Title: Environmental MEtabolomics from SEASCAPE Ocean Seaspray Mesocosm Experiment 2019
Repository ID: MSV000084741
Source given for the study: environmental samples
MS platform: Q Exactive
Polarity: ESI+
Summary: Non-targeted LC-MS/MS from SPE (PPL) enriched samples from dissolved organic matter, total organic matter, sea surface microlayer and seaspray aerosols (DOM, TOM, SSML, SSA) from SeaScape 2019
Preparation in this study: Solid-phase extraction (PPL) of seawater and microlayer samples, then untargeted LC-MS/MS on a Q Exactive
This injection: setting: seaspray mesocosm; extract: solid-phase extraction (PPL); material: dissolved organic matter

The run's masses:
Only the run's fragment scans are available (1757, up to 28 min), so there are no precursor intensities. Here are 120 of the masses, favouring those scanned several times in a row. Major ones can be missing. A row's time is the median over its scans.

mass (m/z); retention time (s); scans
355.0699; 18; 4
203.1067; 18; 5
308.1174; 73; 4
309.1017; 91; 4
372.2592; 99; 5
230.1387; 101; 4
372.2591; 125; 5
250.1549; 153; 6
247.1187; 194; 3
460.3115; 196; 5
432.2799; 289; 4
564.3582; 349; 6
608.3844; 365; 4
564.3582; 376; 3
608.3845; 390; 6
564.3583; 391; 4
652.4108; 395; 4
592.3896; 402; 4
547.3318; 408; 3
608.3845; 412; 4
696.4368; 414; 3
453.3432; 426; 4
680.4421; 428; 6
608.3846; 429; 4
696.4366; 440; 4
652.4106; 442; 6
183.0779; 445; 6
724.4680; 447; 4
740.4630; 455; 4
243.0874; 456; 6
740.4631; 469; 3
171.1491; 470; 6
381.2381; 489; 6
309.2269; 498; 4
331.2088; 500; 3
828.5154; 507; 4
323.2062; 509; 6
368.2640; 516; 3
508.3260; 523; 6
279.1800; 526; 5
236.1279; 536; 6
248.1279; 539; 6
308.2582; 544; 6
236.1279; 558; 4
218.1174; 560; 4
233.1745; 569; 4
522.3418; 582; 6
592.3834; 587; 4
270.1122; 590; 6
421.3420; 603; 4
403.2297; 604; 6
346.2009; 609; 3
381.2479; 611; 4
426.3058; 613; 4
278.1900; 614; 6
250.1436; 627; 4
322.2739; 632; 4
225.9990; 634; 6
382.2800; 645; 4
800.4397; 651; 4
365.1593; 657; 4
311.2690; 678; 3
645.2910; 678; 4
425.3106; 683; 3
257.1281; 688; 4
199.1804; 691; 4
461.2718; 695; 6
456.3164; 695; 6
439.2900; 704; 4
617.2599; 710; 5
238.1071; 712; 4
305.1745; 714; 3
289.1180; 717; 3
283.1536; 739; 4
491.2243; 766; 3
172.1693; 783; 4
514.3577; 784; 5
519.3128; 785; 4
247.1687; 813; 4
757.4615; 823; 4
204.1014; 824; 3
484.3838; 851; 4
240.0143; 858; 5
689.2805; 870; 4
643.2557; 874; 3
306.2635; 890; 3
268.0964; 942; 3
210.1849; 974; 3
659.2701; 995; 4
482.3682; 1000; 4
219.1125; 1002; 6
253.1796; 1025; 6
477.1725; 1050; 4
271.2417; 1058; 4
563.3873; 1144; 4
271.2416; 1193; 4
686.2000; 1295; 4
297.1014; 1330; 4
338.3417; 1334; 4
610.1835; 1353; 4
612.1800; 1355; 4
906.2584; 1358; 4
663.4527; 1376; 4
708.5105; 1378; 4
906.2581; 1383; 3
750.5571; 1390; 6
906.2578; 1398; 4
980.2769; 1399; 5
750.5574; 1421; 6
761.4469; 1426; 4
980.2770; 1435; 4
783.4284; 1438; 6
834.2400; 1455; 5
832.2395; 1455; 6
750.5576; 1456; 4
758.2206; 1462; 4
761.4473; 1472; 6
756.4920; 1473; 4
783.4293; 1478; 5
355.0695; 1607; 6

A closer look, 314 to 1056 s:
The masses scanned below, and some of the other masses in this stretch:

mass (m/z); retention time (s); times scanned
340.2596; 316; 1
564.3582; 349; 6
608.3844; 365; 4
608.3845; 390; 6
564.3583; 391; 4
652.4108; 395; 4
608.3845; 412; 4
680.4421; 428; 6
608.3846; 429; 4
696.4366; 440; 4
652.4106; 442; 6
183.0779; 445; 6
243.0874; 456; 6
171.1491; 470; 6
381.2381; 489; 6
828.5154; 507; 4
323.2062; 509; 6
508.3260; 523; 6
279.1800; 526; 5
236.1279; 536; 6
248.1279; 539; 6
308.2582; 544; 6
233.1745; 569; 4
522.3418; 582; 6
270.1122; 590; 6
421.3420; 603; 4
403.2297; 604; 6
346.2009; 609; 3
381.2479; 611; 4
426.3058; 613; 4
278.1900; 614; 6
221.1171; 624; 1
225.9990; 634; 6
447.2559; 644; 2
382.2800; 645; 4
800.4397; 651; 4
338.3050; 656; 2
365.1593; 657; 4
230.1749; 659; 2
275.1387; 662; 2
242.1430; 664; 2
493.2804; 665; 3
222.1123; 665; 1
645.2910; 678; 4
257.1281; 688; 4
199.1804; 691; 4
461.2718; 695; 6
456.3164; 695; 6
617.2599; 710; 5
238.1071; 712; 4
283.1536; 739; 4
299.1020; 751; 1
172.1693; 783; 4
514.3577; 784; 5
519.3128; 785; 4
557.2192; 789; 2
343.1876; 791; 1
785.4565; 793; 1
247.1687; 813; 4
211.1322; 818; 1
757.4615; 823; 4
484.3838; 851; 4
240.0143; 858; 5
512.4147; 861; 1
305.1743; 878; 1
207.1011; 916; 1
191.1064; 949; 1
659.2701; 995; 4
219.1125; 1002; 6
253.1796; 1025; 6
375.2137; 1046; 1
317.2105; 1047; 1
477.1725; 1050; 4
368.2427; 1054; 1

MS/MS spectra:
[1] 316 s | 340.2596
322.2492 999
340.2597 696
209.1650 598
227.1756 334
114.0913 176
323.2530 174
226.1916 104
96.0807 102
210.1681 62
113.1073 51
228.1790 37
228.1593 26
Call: Ion formula C18H34N3O3+; adduct and structure open. Class: Lactams.
Assigned peaks:
  96.0807 C6H10N+
  113.1073 C6H13N2+
  114.0913 C6H12NO+
  209.1650 C12H21N2O+
  226.1916 C12H24N3O+
  227.1756 C12H23N2O2+
  340.2597 C18H34N3O3+ (precursor)

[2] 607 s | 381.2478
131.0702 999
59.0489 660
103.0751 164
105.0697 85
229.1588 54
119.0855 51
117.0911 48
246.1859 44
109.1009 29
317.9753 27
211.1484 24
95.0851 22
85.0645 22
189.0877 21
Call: Likely formula C18H36O8 ([M+H]+, ion C18H37O8+). Class: Organooxygen compounds.
Ranked candidates for C18H36O8 [M+H]+:
  0.18 CC(O)COC(C)COC(C)COC(C)COC(C)COC(C)C(=O)O (in silico)
  0.05 CC(O)COC(C)COC(C)COC(C)C(=O)OC(C)COC(C)CO
  0.03 CC(O)COC(C)COC(C)COC(C)COC(C)COCCC(=O)O
  0.74 something else
Assigned peaks:
  59.0489 C3H7O+
  103.0751 C5H11O2+
  105.0697 C8H9+
  117.0911 C6H13O2+
  119.0855 C9H11+
  131.0702 C6H11O3+

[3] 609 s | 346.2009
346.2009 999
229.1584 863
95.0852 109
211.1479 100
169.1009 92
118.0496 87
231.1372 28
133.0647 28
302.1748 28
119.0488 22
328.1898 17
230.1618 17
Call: Ion formula C20H28NO4+; adduct and structure open.
Assigned peaks:
  95.0852 C7H11+
  118.0496 C4H8NO3+
  169.1009 C13H13+
  211.1479 C16H19+
  229.1584 C16H21O+
  346.2009 C20H28NO4+ (precursor)

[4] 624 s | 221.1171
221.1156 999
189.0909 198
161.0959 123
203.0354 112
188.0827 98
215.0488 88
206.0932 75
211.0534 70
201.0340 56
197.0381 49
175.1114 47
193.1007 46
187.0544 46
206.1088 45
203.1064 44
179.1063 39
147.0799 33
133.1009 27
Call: Ion formula C13H17O3+; adduct and structure open.
Ranked candidates for C13H16O3 [M+H]+:
  0.09 COC1=CC(=O)C2CC(C)=CCC2(C)C1=O
  0.04 Precocene II, COc1cc2c(cc1OC)OC(C)(C)C=C2
  0.87 something else
Assigned peaks:
  133.1009 C10H13+ (loss of C3H4O3)
  147.0799 C10H11O+ (loss of C3H6O2)
  161.0959 C11H13O+ (loss of C2H4O2)
  175.1114 C12H15O+ (loss of CH2O2)
  179.1063 C11H15O2+ (loss of C2H2O)
  188.0827 C12H12O2+•
  189.0909 C12H13O2+ (loss of CH4O)
  203.1064 C13H15O2+ (loss of H2O)
  206.0932 C12H14O3+•
  221.1156 C13H17O3+ (precursor)

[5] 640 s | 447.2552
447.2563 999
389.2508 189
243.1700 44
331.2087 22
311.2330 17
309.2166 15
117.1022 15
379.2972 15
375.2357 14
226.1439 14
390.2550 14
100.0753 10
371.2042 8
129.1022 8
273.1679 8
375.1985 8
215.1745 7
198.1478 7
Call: Likely formula C20H40O9 ([M+Na]+, ion C20H40NaO9+).
Ranked candidates for C20H40O9 [M+Na]+:
  0.05 CC(O)COC(C)COC(C)COC(C)COC(C)COC(C)COCC(=O)O (in silico)
  0.05 CC(CO)OCC(C)OCC(C)OCC(C)OCC(C)OCC(C)OCC(=O)O (in silico)
  0.03 O=C(O)COCCCOCCCOCCCOCCCOCCCOCCCO (in silico)
  0.87 something else
Assigned peaks:
  331.2087 C15H32NaO6+
  371.2042 C17H32NaO7+ (loss of C3H8O2)
  389.2508 C18H38NaO7+ (loss of C2H2O2)
  447.2563 C20H40NaO9+ (precursor)

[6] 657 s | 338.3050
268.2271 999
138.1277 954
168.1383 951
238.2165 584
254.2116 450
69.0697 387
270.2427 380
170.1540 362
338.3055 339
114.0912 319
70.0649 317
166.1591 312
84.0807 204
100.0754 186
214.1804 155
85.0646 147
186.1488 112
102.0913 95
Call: Ion formula C21H40NO2+; adduct and structure open.
Assigned peaks:
  69.0697 C5H9+
  70.0649 C4H8N+
  84.0807 C5H10N+
  85.0646 C5H9O+
  100.0754 C5H10NO+
  102.0913 C5H12NO+
  114.0912 C6H12NO+
  138.1277 C9H16N+
  166.1591 C11H20N+
  168.1383 C10H18NO+
  170.1540 C10H20NO+
  186.1488 C10H20NO2+
  214.1804 C12H24NO2+
  238.2165 C15H28NO+
  254.2116 C15H28NO2+ (loss of C6H12)
  268.2271 C16H30NO2+ (loss of C5H10)
  270.2427 C16H32NO2+ (loss of C5H8)
  338.3055 C21H40NO2+ (precursor)

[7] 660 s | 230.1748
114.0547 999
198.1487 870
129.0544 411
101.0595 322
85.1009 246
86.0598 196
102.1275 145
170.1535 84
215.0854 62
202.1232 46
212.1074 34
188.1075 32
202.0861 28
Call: Likely formula C12H23NO3 ([M+H]+, ion C12H24NO3+). Class: Fatty Acyls.
Assigned peaks:
  85.1009 C6H13+
  86.0598 C4H8NO+
  101.0595 C5H9O2+
  102.1275 C6H16N+
  114.0547 C5H8NO2+
  129.0544 C6H9O3+
  170.1535 C10H20NO+ (loss of C2H4O2)
  198.1487 C11H20NO2+ (loss of CH4O)

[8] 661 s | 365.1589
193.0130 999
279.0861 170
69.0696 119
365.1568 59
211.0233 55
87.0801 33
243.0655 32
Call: Tentative composition C19H25O7+.
Assigned peaks:
  69.0696 C5H9+
  193.0130 C9H5O5+
  211.0233 C9H7O6+
  279.0861 C14H15O6+ (loss of C5H10O)
  365.1568 C19H25O7+ (precursor)

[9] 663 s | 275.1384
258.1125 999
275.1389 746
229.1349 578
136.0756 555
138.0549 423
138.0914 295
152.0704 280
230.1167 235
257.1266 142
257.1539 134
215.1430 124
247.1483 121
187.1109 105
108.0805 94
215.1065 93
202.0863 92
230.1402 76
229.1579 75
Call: Ion formula C15H19N2O3+; adduct and structure open.
Assigned peaks:
  108.0805 C7H10N+
  136.0756 C8H10NO+
  138.0549 C7H8NO2+
  138.0914 C8H12NO+
  152.0704 C8H10NO2+
  187.1109 C13H15O+ (loss of C2H4N2O2)
  202.0863 C12H12NO2+ (loss of C3H7NO)
  215.1065 C14H15O2+ (loss of CH4N2O)
  230.1167 C14H16NO2+ (loss of CH3NO)
  258.1125 C15H16NO3+ (loss of NH3)
  275.1389 C15H19N2O3+ (precursor)

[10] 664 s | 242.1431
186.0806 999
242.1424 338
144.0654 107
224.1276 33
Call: Best structure, with high confidence: Terbutryn, CCNc1nc(NC(C)(C)C)nc(SC)n1 (C10H19N5S, [M+H]+). Class: Triazines.
Ranked candidates for C10H19N5S [M+H]+:
  0.95 Terbutryn, CCNc1nc(NC(C)(C)C)nc(SC)n1
  0.05 something else
Assigned peaks:
  186.0806 C6H12N5S+ (*Nc1nc(NCC)nc(SC)n1)
  242.1424 C10H20N5S+ (precursor)

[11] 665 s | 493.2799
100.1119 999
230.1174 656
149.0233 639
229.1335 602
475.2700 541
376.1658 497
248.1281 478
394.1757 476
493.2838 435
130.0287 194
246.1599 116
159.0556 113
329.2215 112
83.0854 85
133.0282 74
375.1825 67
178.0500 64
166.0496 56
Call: Ion formula C28H37N4O4+; adduct and structure open. Class: Benzene and substituted derivatives.
Assigned peaks:
  83.0854 C6H11+
  100.1119 C6H14N+
  133.0282 C8H5O2+
  149.0233 C8H5O3+
  159.0556 C9H7N2O+
  166.0496 C8H8NO3+
  178.0500 C9H8NO3+
  229.1335 C14H17N2O+
  230.1174 C14H16NO2+
  246.1599 C14H20N3O+
  248.1281 C14H18NO3+
  329.2215 C20H29N2O2+
  394.1757 C22H24N3O4+ (loss of C6H13N)
  475.2700 C28H35N4O3+ (loss of H2O)
  493.2838 C28H37N4O4+ (precursor)

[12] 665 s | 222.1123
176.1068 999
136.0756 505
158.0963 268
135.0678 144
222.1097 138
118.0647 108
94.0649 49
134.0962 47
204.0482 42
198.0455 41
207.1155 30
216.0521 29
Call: Likely formula C12H15NO3 ([M+H]+, ion C12H16NO3+).
Assigned peaks:
  94.0649 C6H8N+
  118.0647 C8H8N+
  134.0962 C9H12N+ (loss of C3H4O3)
  135.0678 C8H9NO+•
  136.0756 C8H10NO+ (loss of C4H6O2)
  158.0963 C11H12N+ (loss of CH2O2 + H2O)
  176.1068 C11H14NO+ (loss of CH2O2)
  222.1097 C12H16NO3+ (precursor)

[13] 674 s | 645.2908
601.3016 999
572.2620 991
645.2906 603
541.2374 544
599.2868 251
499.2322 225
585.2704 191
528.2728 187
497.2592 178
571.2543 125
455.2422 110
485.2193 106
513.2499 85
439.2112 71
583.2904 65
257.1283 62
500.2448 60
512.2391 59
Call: Likely formula C35H40N4O8 ([M+H]+, ion C35H41N4O8+). Class: Tetrapyrroles and derivatives.
Assigned peaks:
  257.1283 C15H17N2O2+
  485.2193 C30H31NO5+•
  499.2322 C29H31N4O4+
  528.2728 C33H38NO5+
  571.2543 C32H35N4O6+ (loss of C3H6O2)
  572.2620 C34H38NO7+ (loss of CH3N3O)
  583.2904 C34H39N4O5+ (loss of CH2O3)
  585.2704 C33H37N4O6+ (loss of C2H4O2)
  599.2868 C34H39N4O6+ (loss of CH2O2)
  601.3016 C34H41N4O6+ (loss of CO2)
  645.2906 C35H41N4O8+ (precursor)

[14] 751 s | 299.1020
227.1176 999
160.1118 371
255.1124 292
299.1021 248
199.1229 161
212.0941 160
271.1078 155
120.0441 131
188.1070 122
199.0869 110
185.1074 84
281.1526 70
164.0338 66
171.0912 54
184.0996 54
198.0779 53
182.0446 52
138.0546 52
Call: Tentative composition C16H15N2O4+.
Assigned peaks:
  120.0441 C7H6NO+
  138.0546 C7H8NO2+
  164.0338 C8H6NO3+
  171.0912 C11H11N2+
  182.0446 C8H8NO4+
  185.1074 C12H13N2+
  199.0869 C12H11N2O+
  199.1229 C13H15N2+ (loss of C3O4)
  212.0941 C13H12N2O+•
  227.1176 C14H15N2O+ (loss of C2O3)
  255.1124 C15H15N2O2+ (loss of CO2)
  271.1078 C15H15N2O3+ (loss of CO)
  299.1021 C16H15N2O4+ (precursor)

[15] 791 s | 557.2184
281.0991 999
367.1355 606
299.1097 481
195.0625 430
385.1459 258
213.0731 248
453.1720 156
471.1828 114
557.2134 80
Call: [M+Na]+ of C24H38O13, probably CC(O)CC(=O)OC(C)CC(=O)OC(C)CC(=O)OC(C)CC(=O)OC(C)CC(=O)OC(C)CC(=O)O. Class: Carboxylic acids and derivatives.
Ranked candidates for C24H38O13 [M+Na]+:
  0.79 CC(O)CC(=O)OC(C)CC(=O)OC(C)CC(=O)OC(C)CC(=O)OC(C)CC(=O)OC(C)CC(=O)O
  0.21 something else
Assigned peaks:
  195.0625 C8H12NaO4+
  213.0731 C8H14NaO5+
  281.0991 C12H18NaO6+
  299.1097 C12H20NaO7+
  367.1355 C16H24NaO8+
  385.1459 C16H26NaO9+
  453.1720 C20H30NaO10+
  471.1828 C20H32NaO11+ (loss of C4H6O2)
  557.2134 C24H38NaO13+ (precursor)

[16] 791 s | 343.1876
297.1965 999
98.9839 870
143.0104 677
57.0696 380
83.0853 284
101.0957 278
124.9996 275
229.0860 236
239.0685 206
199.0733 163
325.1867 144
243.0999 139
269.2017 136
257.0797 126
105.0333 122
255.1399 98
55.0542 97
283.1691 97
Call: Tentative composition C14H32O7P+.
Assigned peaks:
  55.0542 C4H7+
  57.0696 C4H9+
  83.0853 C6H11+
  98.9839 H4O4P+
  101.0957 C6H13O+
  105.0333 C7H5O+
  124.9996 C2H6O4P+
  143.0104 C2H8O5P+
  199.0733 C6H16O5P+

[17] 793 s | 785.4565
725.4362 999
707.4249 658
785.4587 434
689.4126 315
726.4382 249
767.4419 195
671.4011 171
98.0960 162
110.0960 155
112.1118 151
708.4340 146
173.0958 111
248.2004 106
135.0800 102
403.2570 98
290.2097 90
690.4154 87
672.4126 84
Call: Precursor loses C2H4O2 to 725.4362. By mass alone: 135.0800 C9H11O+, 112.1118 C7H14N+, 110.0960 C7H12N+, 98.0960 C6H12N+. Formula: undetermined. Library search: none.

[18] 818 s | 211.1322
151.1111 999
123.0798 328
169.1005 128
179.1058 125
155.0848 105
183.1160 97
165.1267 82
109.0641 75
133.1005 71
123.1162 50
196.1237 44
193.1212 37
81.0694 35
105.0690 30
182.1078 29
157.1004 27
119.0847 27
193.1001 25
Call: Likely formula C12H18O3 ([M+H]+, ion C12H19O3+).
Ranked candidates for C12H18O3 [M+H]+:
  0.21 Jasmonic acid, CCC=CCC1C(=O)CCC1CC(=O)O
  0.09 CCCc1oc(CCC(=O)O)c(C)c1C (in silico)
  0.70 something else
Assigned peaks:
  109.0641 C7H9O+
  123.0798 C8H11O+ (loss of C4H8O2)
  123.1162 C9H15+ (loss of C3H4O3)
  133.1005 C10H13+ (loss of C2H6O3)
  151.1111 C10H15O+ (loss of C2H4O2)
  165.1267 C11H17O+ (loss of CH2O2)
  179.1058 C11H15O2+ (loss of CH4O)

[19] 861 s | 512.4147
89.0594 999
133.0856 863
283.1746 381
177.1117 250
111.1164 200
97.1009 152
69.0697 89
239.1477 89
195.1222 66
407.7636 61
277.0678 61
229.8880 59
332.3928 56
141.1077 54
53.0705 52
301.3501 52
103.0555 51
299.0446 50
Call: Likely formula C26H54O8 ([M+NH4]+, ion C26H58NO8+).
Ranked candidates for C26H54O8 [M+NH4]+:
  0.05 CCCCCCCCCCCCC(O)COCCOCCOCCOCCOCCOCCO
  0.05 Dodecylheptaglycol, CCCCCCCCCCCCOCCOCCOCCOCCOCCOCCOCCO
  0.90 something else
Assigned peaks:
  69.0697 C5H9+
  89.0594 C4H9O2+
  97.1009 C7H13+
  111.1164 C8H15+
  133.0856 C6H13O3+
  177.1117 C8H17O4+
  195.1222 C8H19O5+
  239.1477 C10H23O6+
  283.1746 C12H27O7+

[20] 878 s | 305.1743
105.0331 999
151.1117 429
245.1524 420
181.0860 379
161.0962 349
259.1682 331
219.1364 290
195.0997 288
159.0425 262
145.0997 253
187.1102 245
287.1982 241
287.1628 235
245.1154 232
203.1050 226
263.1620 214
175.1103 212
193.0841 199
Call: Ion formula C18H25O4+; adduct and structure open. A better scan would help confirm this.
Assigned peaks:
  105.0331 C7H5O+
  151.1117 C10H15O+
  161.0962 C11H13O+
  181.0860 C10H13O3+
  245.1524 C16H21O2+ (loss of C2H4O2)
  259.1682 C17H23O2+ (loss of CH2O2)
  287.1628 C18H23O3+ (loss of H2O)

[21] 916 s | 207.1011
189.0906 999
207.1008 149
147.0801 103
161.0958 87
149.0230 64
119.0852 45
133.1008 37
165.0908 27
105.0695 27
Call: Likely formula C12H14O3 ([M+H]+, ion C12H15O3+). A better scan would help confirm this.
Assigned peaks:
  119.0852 C9H11+ (loss of C3H4O3)
  147.0801 C10H11O+ (loss of C2H4O2)
  149.0230 C8H5O3+ (loss of C4H10)
  161.0958 C11H13O+ (loss of CH2O2)
  189.0906 C12H13O2+ (loss of H2O)
  207.1008 C12H15O3+ (precursor)

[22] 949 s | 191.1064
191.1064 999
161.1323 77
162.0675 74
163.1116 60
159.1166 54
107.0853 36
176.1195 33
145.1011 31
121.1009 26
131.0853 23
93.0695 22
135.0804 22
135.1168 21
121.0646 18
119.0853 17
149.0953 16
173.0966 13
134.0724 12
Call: Ion formula C12H15O2+; adduct and structure open.
Assigned peaks:
  93.0695 C7H9+ (loss of C5H6O2)
  107.0853 C8H11+ (loss of C4H4O2)
  119.0853 C9H11+ (loss of C3H4O2)
  121.0646 C8H9O+ (loss of C4H6O)
  121.1009 C9H13+ (loss of C3H2O2)
  131.0853 C10H11+ (loss of C2H4O2)
  134.0724 C9H10O+•
  135.0804 C9H11O+ (loss of C3H4O)
  135.1168 C10H15+ (loss of C2O2)
  145.1011 C11H13+ (loss of CH2O2)
  149.0953 C10H13O+ (loss of C2H2O)
  162.0675 C10H10O2+•
  163.1116 C11H15O+ (loss of CO)
  173.0966 C12H13O+ (loss of H2O)
  191.1064 C12H15O2+ (precursor)

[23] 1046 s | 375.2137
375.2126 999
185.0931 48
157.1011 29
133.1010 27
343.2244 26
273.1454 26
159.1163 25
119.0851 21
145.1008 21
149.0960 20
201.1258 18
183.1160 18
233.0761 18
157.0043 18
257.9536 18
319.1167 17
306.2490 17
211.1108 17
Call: Likely formula C20H32O5 ([M+Na]+, ion C20H32NaO5+).
Assigned peaks:
  119.0851 C9H11+
  133.1010 C10H13+
  145.1008 C11H13+
  149.0960 C10H13O+
  157.1011 C12H13+
  159.1163 C12H15+
  183.1160 C14H15+
  185.0931 C11H14NaO+
  273.1454 C15H22NaO3+
  375.2126 C20H32NaO5+ (precursor)

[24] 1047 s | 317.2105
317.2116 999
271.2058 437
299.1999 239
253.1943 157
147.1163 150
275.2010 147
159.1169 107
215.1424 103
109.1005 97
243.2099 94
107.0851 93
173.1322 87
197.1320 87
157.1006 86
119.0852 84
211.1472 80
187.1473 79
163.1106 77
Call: Level 3: related to the [M+H]+ ion of Terrecyclic Acid, C=C1C(=O)CC2C3CCC(C(=O)O)C12CC3(C)C, with +C5H8 (+68.0626 Da). That gives C20H28O3 ([M+H]+). Treat the relationship as a lead only.
Assigned peaks:
  107.0851 C8H11+
  119.0852 C9H11+
  147.1163 C11H15+
  157.1006 C12H13+
  159.1169 C12H15+
  173.1322 C13H17+
  187.1473 C14H19+
  211.1472 C16H19+
  215.1424 C15H19O+
  243.2099 C18H27+ (loss of C2H2O3)
  253.1943 C19H25+ (loss of CH2O2 + H2O)
  271.2058 C19H27O+ (loss of CH2O2)
  299.1999 C20H27O2+ (loss of H2O)
  317.2116 C20H29O3+ (precursor)

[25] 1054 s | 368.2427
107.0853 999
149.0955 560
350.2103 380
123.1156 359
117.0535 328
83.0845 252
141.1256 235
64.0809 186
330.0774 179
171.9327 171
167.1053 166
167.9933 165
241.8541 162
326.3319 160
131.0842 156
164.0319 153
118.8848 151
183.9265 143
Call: Tentative composition C20H34NO5+.

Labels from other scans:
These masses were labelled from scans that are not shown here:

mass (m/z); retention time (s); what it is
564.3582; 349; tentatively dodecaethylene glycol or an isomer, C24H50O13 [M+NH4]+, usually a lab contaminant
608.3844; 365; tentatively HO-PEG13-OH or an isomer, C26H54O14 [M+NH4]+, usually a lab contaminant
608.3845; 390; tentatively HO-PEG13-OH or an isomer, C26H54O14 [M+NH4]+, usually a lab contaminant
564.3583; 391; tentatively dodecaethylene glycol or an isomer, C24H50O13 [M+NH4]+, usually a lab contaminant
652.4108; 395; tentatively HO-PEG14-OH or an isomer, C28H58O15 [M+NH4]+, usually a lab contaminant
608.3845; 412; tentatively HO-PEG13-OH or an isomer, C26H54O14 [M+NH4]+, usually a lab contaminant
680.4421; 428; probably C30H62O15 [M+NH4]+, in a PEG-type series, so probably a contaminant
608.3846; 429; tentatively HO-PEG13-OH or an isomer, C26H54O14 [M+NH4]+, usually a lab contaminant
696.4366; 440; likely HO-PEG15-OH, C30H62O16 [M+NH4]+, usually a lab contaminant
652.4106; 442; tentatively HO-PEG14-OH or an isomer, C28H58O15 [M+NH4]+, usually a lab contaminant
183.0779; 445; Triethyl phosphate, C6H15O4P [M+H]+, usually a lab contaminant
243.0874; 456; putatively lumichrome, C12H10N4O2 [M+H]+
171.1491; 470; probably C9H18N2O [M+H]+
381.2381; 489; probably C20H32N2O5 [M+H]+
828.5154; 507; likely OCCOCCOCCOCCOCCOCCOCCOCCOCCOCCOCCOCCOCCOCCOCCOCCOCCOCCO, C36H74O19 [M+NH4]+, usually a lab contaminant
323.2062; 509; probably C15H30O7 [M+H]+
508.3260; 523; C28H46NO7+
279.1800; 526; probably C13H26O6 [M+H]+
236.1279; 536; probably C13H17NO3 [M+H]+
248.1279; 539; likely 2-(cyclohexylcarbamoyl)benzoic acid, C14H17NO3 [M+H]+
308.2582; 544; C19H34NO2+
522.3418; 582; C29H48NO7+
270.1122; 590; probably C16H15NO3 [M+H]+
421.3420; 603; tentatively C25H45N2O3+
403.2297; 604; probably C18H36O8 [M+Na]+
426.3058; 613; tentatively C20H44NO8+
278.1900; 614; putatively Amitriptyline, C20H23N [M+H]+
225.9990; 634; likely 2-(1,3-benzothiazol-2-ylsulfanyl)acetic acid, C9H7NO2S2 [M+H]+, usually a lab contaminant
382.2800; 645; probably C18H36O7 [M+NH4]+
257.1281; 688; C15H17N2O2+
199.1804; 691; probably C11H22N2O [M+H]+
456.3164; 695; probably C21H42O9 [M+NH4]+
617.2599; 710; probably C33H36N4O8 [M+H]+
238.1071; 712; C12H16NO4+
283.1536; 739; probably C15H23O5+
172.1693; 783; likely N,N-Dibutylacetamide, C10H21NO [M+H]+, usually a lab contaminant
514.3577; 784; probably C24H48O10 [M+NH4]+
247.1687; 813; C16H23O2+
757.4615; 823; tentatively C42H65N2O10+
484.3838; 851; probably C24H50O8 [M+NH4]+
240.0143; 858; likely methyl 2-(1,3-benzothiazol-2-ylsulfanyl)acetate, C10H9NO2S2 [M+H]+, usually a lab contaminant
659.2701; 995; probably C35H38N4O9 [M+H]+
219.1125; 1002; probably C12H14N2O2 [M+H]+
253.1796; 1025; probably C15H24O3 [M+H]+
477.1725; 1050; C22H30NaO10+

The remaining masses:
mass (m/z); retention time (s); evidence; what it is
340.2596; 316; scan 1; C18H34N3O3+
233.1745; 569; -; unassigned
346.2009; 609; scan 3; C20H28NO4+
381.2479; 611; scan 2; probably C18H36O8 [M+H]+
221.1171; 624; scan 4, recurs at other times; C13H17O3+ (perhaps background, or a peak's tail)
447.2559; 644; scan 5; probably C20H40O9 [M+Na]+
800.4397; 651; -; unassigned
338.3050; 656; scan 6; C21H40NO2+
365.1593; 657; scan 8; tentatively C19H25O7+
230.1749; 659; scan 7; probably C12H23NO3 [M+H]+
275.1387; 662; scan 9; C15H19N2O3+
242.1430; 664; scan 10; Terbutryn, C10H19N5S [M+H]+
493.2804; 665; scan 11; C28H37N4O4+
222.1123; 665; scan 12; probably C12H15NO3 [M+H]+
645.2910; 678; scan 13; probably C35H40N4O8 [M+H]+
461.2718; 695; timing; probably [M+Na]+ of the molecule that gives 456.3164 (C21H42O9)
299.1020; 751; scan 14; tentatively C16H15N2O4+
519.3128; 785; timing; probably [M+Na]+ of the molecule that gives 514.3577 (C24H48O10)
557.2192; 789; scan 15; likely CC(O)CC(=O)OC(C)CC(=O)OC(C)CC(=O)OC(C)CC(=O)OC(C)CC(=O)OC(C)CC(=O)O, C24H38O13 [M+Na]+, usually a lab contaminant
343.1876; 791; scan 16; tentatively C14H32O7P+
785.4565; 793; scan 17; unassigned
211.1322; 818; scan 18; probably C12H18O3 [M+H]+
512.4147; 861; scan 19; probably C26H54O8 [M+NH4]+
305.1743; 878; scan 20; probably C18H25O4+
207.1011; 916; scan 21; probably C12H14O3 [M+H]+
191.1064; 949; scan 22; C12H15O2+
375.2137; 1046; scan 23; probably C20H32O5 [M+Na]+
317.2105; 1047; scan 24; probably C20H28O3 [M+H]+
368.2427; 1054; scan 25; tentatively C20H34NO5+

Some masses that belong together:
- At 695 s, 2 masses probably come from one molecule, C21H42O9: 456.3164 [M+NH4]+ and 461.2718 [M+Na]+.
- At 784 s, 2 masses probably come from one molecule, C24H48O10: 514.3577 [M+NH4]+ and 519.3128 [M+Na]+.